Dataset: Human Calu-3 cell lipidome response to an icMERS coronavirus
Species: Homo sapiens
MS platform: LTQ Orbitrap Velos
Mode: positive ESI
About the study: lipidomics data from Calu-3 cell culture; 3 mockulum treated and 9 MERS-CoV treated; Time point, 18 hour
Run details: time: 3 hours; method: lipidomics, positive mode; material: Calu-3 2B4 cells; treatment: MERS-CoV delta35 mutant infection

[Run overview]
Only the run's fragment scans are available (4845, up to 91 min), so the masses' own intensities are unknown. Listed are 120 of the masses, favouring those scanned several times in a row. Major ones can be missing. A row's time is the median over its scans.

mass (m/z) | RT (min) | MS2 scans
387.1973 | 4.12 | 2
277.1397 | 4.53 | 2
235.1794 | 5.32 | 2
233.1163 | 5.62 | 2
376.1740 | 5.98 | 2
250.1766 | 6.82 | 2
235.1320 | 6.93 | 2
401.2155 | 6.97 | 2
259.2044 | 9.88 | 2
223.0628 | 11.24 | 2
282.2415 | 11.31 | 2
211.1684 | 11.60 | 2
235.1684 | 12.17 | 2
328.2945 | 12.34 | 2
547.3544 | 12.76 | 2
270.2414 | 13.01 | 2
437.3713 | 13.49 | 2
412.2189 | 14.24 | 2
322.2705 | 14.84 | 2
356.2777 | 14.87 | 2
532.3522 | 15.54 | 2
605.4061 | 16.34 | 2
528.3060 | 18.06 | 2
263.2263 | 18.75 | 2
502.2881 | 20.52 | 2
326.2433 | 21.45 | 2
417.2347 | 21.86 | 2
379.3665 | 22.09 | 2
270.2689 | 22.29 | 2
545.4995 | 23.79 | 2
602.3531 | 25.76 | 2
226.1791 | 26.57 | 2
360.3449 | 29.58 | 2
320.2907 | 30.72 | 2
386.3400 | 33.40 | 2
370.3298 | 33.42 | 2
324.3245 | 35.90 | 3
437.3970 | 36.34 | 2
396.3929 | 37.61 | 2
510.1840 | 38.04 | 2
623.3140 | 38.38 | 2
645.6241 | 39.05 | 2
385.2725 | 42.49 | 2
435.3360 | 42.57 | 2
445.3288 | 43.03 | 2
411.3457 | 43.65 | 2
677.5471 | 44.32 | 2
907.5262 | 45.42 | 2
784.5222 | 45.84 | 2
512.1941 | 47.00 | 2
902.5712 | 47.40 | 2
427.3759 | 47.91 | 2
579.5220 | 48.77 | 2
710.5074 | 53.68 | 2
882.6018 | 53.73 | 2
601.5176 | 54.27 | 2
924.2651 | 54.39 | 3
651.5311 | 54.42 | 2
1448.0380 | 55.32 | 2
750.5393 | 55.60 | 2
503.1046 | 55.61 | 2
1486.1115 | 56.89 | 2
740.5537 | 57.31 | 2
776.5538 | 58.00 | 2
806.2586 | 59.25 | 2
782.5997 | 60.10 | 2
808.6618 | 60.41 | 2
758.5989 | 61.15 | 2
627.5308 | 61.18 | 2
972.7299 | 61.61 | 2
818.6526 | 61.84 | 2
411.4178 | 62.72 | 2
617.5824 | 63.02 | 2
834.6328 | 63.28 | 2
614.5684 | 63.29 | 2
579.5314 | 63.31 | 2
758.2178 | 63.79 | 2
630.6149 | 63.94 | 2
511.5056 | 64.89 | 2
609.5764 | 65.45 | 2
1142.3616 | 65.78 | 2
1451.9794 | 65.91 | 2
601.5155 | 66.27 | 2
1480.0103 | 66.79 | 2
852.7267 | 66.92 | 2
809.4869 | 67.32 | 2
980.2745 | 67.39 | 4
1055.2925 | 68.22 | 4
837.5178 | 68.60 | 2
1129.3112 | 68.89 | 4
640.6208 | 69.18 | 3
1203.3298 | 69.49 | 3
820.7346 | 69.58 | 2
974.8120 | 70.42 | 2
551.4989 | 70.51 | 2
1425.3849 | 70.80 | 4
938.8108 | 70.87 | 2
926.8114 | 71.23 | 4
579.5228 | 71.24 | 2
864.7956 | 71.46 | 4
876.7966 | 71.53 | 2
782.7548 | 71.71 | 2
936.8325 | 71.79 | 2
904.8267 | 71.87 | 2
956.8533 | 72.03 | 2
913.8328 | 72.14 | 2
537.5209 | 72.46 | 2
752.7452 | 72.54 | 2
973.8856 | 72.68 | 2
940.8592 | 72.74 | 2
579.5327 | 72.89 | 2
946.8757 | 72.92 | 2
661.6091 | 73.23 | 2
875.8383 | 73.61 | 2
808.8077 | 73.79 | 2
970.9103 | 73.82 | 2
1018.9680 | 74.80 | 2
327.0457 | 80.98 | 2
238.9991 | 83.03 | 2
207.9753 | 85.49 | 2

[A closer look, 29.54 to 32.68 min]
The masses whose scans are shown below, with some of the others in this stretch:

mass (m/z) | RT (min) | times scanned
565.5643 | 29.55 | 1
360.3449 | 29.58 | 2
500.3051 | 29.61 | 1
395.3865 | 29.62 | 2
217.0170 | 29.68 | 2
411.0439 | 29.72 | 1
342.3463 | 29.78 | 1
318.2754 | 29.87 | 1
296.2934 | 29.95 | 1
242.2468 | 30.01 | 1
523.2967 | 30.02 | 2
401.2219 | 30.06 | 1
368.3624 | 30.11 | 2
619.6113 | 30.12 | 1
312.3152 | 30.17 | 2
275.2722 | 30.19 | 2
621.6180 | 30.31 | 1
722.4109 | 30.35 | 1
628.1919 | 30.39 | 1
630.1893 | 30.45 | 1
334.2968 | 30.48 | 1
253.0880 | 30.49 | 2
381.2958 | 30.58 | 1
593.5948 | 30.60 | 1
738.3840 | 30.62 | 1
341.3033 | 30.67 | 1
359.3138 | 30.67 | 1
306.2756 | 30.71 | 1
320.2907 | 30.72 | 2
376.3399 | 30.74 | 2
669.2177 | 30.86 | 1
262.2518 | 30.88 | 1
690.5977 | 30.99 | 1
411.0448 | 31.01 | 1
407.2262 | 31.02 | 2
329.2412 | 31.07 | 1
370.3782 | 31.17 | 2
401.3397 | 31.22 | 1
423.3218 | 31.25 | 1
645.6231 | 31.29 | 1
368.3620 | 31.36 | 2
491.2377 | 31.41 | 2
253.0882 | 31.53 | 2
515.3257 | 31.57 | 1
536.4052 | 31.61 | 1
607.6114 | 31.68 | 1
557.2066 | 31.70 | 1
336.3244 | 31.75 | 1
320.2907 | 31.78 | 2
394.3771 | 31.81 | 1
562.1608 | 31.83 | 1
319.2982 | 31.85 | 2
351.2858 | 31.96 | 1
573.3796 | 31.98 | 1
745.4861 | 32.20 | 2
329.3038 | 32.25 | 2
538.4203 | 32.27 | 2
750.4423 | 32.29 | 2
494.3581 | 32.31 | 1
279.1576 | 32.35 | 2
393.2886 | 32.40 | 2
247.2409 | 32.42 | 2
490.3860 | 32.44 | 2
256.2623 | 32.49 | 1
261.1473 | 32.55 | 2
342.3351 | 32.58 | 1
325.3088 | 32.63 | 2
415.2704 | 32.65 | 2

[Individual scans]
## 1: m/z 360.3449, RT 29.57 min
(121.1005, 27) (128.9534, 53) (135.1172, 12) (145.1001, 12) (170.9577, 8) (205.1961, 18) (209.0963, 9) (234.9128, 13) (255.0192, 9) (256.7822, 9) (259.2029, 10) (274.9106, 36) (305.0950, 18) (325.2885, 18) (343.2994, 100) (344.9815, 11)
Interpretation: Tentative composition C21H46NO3+. This scan alone may not settle the call.

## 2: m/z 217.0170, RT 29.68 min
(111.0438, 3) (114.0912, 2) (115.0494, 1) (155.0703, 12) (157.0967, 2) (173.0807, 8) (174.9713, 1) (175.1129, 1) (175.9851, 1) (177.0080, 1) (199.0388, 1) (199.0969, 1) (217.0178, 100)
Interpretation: Small ions: 111.0438 C6H7O2+.

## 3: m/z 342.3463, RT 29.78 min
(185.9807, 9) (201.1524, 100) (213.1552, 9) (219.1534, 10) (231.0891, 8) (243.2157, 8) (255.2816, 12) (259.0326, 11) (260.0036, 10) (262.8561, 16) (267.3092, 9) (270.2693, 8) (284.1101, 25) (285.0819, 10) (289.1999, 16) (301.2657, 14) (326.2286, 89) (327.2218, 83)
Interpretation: Not annotated.

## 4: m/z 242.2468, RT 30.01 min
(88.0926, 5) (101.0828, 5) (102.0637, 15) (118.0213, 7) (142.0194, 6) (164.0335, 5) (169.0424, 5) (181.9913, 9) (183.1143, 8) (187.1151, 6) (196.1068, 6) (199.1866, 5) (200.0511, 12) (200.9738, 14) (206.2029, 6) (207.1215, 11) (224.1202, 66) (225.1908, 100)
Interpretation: Tentative composition C15H32NO+. Some main peaks are unassigned, so the spectrum may be mixed.

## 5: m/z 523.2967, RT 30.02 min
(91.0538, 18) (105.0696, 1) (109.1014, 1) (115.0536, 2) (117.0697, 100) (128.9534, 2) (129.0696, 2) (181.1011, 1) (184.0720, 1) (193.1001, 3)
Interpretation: Small ions: 117.0697 C9H9+, 91.0538 C7H7+.

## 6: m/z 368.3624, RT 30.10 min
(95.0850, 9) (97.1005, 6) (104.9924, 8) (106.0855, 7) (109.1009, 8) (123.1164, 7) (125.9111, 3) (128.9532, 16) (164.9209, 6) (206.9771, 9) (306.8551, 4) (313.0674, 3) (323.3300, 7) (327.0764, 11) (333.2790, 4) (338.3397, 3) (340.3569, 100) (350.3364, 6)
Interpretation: Small ions: 123.1164 C9H15+, 109.1009 C8H13+, 106.0855 C4H12NO2+, 97.1005 C7H13+, 95.0850 C7H11+. Tentative formulas, best first: C22H46N3O+ 0.11.

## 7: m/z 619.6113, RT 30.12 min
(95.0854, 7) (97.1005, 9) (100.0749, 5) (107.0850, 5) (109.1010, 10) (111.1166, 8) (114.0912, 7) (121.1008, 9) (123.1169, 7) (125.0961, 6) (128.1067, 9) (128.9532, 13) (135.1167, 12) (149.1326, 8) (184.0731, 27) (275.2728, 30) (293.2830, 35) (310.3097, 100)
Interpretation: Composition C40H79N2O2+; not identified further.
Peaks: 310.3097 = C20H40NO+; 293.2830 = C20H37O+; 275.2728 = C20H35+; 149.1326 = C11H17+; 135.1167 = C10H15+; 128.1067 = C7H14NO+; 125.0961 = C8H13O+; 123.1169 = C9H15+; 121.1008 = C9H13+; 114.0912 = C6H12NO+; 111.1166 = C8H15+; 109.1010 = C8H13+; 107.0850 = C8H11+; 100.0749 = C5H10NO+; 97.1005 = C7H13+; 95.0854 = C7H11+

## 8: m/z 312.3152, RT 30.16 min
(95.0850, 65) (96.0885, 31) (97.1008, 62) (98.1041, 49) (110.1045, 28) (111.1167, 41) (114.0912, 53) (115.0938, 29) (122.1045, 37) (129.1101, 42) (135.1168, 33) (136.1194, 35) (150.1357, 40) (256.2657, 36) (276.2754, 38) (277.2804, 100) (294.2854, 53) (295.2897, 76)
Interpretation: Losses from the precursor: NH3 to 295.2897, H2O + NH3 to 277.2804. Small ions: 111.1167 C8H15+, 97.1008 C7H13+, 95.0850 C7H11+.

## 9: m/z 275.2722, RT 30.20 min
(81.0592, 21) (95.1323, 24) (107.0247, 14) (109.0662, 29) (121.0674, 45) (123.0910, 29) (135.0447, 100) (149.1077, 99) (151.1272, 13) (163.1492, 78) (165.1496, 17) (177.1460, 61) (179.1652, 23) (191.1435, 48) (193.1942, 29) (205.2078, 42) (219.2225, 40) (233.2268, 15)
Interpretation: Composition C20H35+; not identified further. This scan alone may not settle the call. Some main peaks are unassigned, so the spectrum may be mixed.

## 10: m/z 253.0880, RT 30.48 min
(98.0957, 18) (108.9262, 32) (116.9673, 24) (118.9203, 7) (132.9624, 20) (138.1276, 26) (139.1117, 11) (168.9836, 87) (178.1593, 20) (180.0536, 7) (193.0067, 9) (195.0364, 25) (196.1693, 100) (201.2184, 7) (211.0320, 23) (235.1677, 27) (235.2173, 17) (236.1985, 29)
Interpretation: Small ions: 139.1117 C9H15O+.

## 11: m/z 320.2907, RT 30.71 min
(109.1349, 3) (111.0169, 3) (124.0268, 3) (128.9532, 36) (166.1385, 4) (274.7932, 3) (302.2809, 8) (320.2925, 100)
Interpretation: Composition C19H39NNaO+; not identified further. Another ion of the same compound would help confirm this.

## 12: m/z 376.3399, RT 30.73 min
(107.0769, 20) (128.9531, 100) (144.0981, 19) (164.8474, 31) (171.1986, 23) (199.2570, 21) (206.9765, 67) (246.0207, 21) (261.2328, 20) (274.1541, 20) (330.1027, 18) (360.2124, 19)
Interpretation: Tentative composition C21H46NO4+. This scan alone may not settle the call.

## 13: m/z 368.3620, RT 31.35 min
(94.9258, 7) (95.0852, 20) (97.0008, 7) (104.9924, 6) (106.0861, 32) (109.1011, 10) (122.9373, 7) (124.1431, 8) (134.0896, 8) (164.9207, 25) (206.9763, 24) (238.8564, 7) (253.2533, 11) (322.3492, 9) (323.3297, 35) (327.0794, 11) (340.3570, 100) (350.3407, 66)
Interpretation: Small ions: 109.1011 C8H13+, 106.0861 C4H12NO2+, 95.0852 C7H11+.

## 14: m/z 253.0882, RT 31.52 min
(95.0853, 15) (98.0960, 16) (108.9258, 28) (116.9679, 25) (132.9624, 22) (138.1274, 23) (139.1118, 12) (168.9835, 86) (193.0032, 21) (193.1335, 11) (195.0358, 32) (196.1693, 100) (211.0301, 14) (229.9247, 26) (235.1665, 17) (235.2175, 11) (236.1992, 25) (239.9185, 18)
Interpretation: Small ions: 139.1118 C9H15O+, 95.0853 C7H11+.

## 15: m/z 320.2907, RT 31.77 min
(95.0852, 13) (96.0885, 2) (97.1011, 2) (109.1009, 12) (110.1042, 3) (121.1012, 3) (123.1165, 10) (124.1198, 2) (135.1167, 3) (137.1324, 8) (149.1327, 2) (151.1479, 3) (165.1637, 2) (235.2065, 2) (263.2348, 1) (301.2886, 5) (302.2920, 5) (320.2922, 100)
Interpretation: Tentative composition C19H39NNaO+. Another ion of the same compound would help confirm this.
Peaks: 320.2922 = C19H39NNaO+ precursor; 263.2348 = C16H32NaO+; 165.1637 = C12H21+; 151.1479 = C11H19+; 149.1327 = C11H17+; 137.1324 = C10H17+; 135.1167 = C10H15+; 123.1165 = C9H15+; 121.1012 = C9H13+; 109.1009 = C8H13+; 97.1011 = C7H13+; 95.0852 = C7H11+

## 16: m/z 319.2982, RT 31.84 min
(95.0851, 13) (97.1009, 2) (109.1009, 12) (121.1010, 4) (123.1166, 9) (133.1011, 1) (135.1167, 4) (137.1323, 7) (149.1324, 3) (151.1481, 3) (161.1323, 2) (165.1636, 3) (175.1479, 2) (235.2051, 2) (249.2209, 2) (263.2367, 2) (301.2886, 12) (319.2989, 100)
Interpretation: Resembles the [M+H-H2O]+ spectrum of FA 18:2 (m/z 263.2369); the precursor differs by +C4H8. Ion formula C22H39O+. Suggests C4H8 more (longer chain). The link is tentative.
Peaks: 319.2989 = C22H39O+ precursor; 301.2886 = C22H37+; 263.2367 = C18H31O+; 235.2051 = C16H27O+; 175.1479 = C13H19+; 165.1636 = C12H21+; 161.1323 = C12H17+; 151.1481 = C11H19+; 149.1324 = C11H17+; 137.1323 = C10H17+; 135.1167 = C10H15+; 133.1011 = C10H13+; 123.1166 = C9H15+; 121.1010 = C9H13+; 109.1009 = C8H13+; 97.1009 = C7H13+; 95.0851 = C7H11+

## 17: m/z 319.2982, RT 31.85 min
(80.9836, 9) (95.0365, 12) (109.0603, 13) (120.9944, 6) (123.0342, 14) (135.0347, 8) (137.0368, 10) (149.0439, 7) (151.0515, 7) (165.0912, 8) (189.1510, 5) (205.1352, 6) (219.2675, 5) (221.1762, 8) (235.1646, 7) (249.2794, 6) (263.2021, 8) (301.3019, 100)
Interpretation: Composition C22H39O+; not identified further. This scan alone may not settle the call. Some main peaks are unassigned, so the spectrum may be mixed.

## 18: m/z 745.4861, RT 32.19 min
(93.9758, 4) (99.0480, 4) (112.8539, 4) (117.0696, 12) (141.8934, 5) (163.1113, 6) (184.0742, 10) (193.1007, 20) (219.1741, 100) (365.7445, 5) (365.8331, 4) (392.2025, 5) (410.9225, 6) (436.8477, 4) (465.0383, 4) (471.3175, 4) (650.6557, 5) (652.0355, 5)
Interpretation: C44H65N4O6+; most likely C44H61N3O6 as [M+NH4]+. No structure assigned. Another ion of the same compound would help confirm this.
Peaks: 471.3175 = C23H43N4O6+; 219.1741 = C15H23O+; 193.1007 = C15H13+; 163.1113 = C11H15O+; 117.0696 = C9H9+

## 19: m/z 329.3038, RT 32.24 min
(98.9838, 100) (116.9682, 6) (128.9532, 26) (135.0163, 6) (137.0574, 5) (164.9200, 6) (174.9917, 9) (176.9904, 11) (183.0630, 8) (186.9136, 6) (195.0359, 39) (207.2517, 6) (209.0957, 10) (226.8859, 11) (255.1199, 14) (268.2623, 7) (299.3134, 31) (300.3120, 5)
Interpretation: Tentative composition C20H41O3+. This scan alone may not settle the call.

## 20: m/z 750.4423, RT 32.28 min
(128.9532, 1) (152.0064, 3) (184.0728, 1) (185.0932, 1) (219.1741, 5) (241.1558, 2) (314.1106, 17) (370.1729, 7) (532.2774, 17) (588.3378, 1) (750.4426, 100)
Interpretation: C44H61N3NaO6+; most likely C44H61N3O6 as [M+Na]+. No structure assigned.
Peaks: 750.4426 = C44H61N3NaO6+ precursor; 588.3378 = C33H47N3NaO5+; 532.2774 = C29H39N3NaO5+; 370.1729 = C18H25N3NaO4+; 314.1106 = C14H17N3NaO4+; 241.1558 = C15H22NaO+; 219.1741 = C15H23O+; 185.0932 = C11H14NaO+; 152.0064 = C3H3N3NaO3+
Candidates for C44H61N3O6 [M+Na]+, with the chance of each: 0.24 CC(C)(C)c1cc(Cn2c(=O)n(Cc3cc(C(C)(C)C)c(O)c(C(C)(C)C)c3)c(=O)n(Cc3cc(C(C)(C)C)c(O)c(C(C)(C)C)c3)c2=O)ccc1O; 0.03 CCCCc1cc(O)ccc1Cn1c(=O)n(Cc2cc(CCCC)c(O)c(CCCC)c2)c(=O)n(Cc2cc(CCCC)c(O)c(CCCC)c2)c1=O; 0.73 other

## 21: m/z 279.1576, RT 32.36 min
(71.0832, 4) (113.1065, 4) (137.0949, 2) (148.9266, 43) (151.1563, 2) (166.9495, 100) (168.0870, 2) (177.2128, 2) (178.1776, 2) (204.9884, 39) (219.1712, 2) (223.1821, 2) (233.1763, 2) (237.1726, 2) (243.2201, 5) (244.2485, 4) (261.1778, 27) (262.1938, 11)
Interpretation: Composition C16H23O4+; not identified further. This scan alone may not settle the call. Some main peaks are unassigned, so the spectrum may be mixed.

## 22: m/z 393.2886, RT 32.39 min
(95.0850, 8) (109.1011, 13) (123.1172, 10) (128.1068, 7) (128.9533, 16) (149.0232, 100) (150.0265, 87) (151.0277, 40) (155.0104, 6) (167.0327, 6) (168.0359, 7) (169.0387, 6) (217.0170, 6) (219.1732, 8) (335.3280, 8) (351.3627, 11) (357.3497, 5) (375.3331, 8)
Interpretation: Small ions: 128.1068 C7H14NO+, 123.1172 C9H15+, 109.1011 C8H13+, 95.0850 C7H11+.

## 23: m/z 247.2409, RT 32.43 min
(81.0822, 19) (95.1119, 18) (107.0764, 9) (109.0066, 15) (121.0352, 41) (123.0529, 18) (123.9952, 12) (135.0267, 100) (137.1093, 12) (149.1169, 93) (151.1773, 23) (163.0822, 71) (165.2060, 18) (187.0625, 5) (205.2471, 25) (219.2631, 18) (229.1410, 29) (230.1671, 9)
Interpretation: Composition C18H31+; not identified further. This scan alone may not settle the call. Some main peaks are unassigned, so the spectrum may be mixed.

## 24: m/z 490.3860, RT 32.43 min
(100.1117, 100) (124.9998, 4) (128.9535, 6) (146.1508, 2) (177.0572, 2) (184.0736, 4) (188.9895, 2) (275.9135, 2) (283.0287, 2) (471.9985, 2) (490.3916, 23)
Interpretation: Tentative composition C30H52NO4+. This scan alone may not settle the call.

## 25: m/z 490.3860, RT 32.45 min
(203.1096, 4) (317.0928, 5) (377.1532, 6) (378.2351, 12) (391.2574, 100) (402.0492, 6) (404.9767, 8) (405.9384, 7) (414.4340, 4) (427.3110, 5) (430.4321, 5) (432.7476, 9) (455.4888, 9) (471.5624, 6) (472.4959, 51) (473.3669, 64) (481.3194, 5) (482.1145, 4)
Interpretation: Tentative composition C30H52NO4+.

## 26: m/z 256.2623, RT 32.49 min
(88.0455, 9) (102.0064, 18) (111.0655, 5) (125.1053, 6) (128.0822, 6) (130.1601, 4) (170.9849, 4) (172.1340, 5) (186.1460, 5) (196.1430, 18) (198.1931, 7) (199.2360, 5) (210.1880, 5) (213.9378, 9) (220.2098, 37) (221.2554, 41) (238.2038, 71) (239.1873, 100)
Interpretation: Tentative composition C16H34NO+. Some main peaks are unassigned, so the spectrum may be mixed.

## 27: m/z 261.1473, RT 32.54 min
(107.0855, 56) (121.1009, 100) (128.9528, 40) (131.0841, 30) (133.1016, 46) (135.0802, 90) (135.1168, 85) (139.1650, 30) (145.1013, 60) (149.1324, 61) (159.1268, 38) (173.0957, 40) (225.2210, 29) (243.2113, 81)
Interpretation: Tentative composition C16H21O3+.
Peaks: 173.0957 = C12H13O+; 149.1324 = C11H17+; 145.1013 = C11H13+; 135.1168 = C10H15+; 135.0802 = C9H11O+; 133.1016 = C10H13+; 121.1009 = C9H13+; 107.0855 = C8H11+

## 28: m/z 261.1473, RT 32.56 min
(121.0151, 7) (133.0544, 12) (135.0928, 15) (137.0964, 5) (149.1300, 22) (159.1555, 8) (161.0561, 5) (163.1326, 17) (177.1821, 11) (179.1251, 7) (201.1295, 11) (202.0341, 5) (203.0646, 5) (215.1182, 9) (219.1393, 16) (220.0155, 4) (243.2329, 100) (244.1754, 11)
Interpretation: Tentative composition C16H21O3+. This scan alone may not settle the call. Some main peaks are unassigned, so the spectrum may be mixed.

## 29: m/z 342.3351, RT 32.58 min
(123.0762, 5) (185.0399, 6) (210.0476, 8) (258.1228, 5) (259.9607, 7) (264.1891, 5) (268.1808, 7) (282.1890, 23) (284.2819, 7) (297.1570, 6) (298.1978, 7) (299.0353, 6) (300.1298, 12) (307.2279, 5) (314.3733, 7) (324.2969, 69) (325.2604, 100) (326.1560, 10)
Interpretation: Composition C21H44NO2+; not identified further. This scan alone may not settle the call. Some main peaks are unassigned, so the spectrum may be mixed.

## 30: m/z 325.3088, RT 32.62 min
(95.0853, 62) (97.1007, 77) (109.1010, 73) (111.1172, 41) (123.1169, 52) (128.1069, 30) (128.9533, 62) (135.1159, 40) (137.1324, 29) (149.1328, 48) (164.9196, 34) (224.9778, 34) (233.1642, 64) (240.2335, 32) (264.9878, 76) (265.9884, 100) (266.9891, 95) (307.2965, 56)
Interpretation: C21H41O2+; most likely C21H40O2 as [M+H]+. No structure assigned.

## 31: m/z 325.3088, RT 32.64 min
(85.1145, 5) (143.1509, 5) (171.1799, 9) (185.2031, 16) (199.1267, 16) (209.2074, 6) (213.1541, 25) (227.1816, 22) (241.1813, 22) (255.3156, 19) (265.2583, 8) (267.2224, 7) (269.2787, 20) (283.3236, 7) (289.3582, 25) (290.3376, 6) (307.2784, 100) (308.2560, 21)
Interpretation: Tentative composition C21H41O2+. This scan alone may not settle the call. Some main peaks are unassigned, so the spectrum may be mixed.

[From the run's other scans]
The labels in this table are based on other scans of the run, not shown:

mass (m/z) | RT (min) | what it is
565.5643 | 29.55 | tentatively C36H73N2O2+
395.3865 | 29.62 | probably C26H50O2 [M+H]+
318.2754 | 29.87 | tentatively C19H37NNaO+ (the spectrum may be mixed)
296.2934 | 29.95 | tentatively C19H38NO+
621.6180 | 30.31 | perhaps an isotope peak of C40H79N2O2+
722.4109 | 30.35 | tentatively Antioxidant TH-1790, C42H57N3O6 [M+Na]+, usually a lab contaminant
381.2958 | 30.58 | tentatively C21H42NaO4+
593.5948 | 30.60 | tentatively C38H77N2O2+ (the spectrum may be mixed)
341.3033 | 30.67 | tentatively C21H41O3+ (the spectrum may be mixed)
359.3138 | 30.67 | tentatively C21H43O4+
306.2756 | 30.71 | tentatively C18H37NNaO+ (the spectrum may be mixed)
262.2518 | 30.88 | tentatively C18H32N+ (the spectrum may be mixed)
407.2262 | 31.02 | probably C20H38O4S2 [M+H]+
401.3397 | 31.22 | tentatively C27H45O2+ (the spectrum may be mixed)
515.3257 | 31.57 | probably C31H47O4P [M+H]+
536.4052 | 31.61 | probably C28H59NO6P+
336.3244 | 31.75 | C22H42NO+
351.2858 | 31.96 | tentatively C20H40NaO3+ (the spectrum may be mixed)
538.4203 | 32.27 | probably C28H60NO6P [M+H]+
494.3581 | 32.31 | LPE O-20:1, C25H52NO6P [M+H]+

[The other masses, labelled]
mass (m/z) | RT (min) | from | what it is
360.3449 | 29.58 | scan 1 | tentatively C21H46NO3+
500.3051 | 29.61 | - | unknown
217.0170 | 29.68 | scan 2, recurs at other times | unknown (perhaps background, or a peak's tail)
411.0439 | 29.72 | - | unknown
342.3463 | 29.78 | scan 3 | unknown
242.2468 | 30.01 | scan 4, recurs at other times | tentatively C15H32NO+ (the spectrum may be mixed) (perhaps background, or a peak's tail)
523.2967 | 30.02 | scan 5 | unknown
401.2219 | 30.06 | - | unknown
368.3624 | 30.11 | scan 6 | unknown
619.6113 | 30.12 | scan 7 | C40H79N2O2+
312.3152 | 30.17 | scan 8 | unknown
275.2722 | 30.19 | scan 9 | probably C20H35+ (the spectrum may be mixed)
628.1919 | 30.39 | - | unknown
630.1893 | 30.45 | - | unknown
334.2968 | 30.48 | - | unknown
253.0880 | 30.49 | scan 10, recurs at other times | unknown (perhaps background, or a peak's tail)
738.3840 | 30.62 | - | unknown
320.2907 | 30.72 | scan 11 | probably C19H39NNaO+
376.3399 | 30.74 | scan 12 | tentatively C21H46NO4+
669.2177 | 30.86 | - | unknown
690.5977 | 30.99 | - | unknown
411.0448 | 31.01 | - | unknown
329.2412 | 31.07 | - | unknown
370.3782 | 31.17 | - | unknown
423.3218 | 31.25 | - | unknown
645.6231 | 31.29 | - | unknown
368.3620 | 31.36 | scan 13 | unknown
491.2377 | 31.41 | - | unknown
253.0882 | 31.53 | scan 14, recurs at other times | unknown (perhaps background, or a peak's tail)
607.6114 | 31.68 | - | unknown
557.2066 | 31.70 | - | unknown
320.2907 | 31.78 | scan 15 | tentatively C19H39NNaO+
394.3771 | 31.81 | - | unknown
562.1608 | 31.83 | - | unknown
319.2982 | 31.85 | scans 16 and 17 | C22H39O+
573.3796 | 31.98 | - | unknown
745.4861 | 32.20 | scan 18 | probably C44H61N3O6 [M+NH4]+
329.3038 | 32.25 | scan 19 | tentatively C20H41O3+
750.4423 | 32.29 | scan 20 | probably C44H61N3O6 [M+Na]+
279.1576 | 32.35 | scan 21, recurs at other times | probably C16H23O4+ (the spectrum may be mixed) (perhaps background, or a peak's tail)
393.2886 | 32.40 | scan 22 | unknown
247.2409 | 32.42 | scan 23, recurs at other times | probably C18H31+ (the spectrum may be mixed) (perhaps background, or a peak's tail)
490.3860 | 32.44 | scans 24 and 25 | tentatively C30H52NO4+
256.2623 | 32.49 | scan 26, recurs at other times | tentatively C16H34NO+ (the spectrum may be mixed) (perhaps background, or a peak's tail)
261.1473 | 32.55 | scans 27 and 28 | tentatively C16H21O3+
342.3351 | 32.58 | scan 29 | probably C21H44NO2+ (the spectrum may be mixed)
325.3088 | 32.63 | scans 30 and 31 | probably C21H40O2 [M+H]+
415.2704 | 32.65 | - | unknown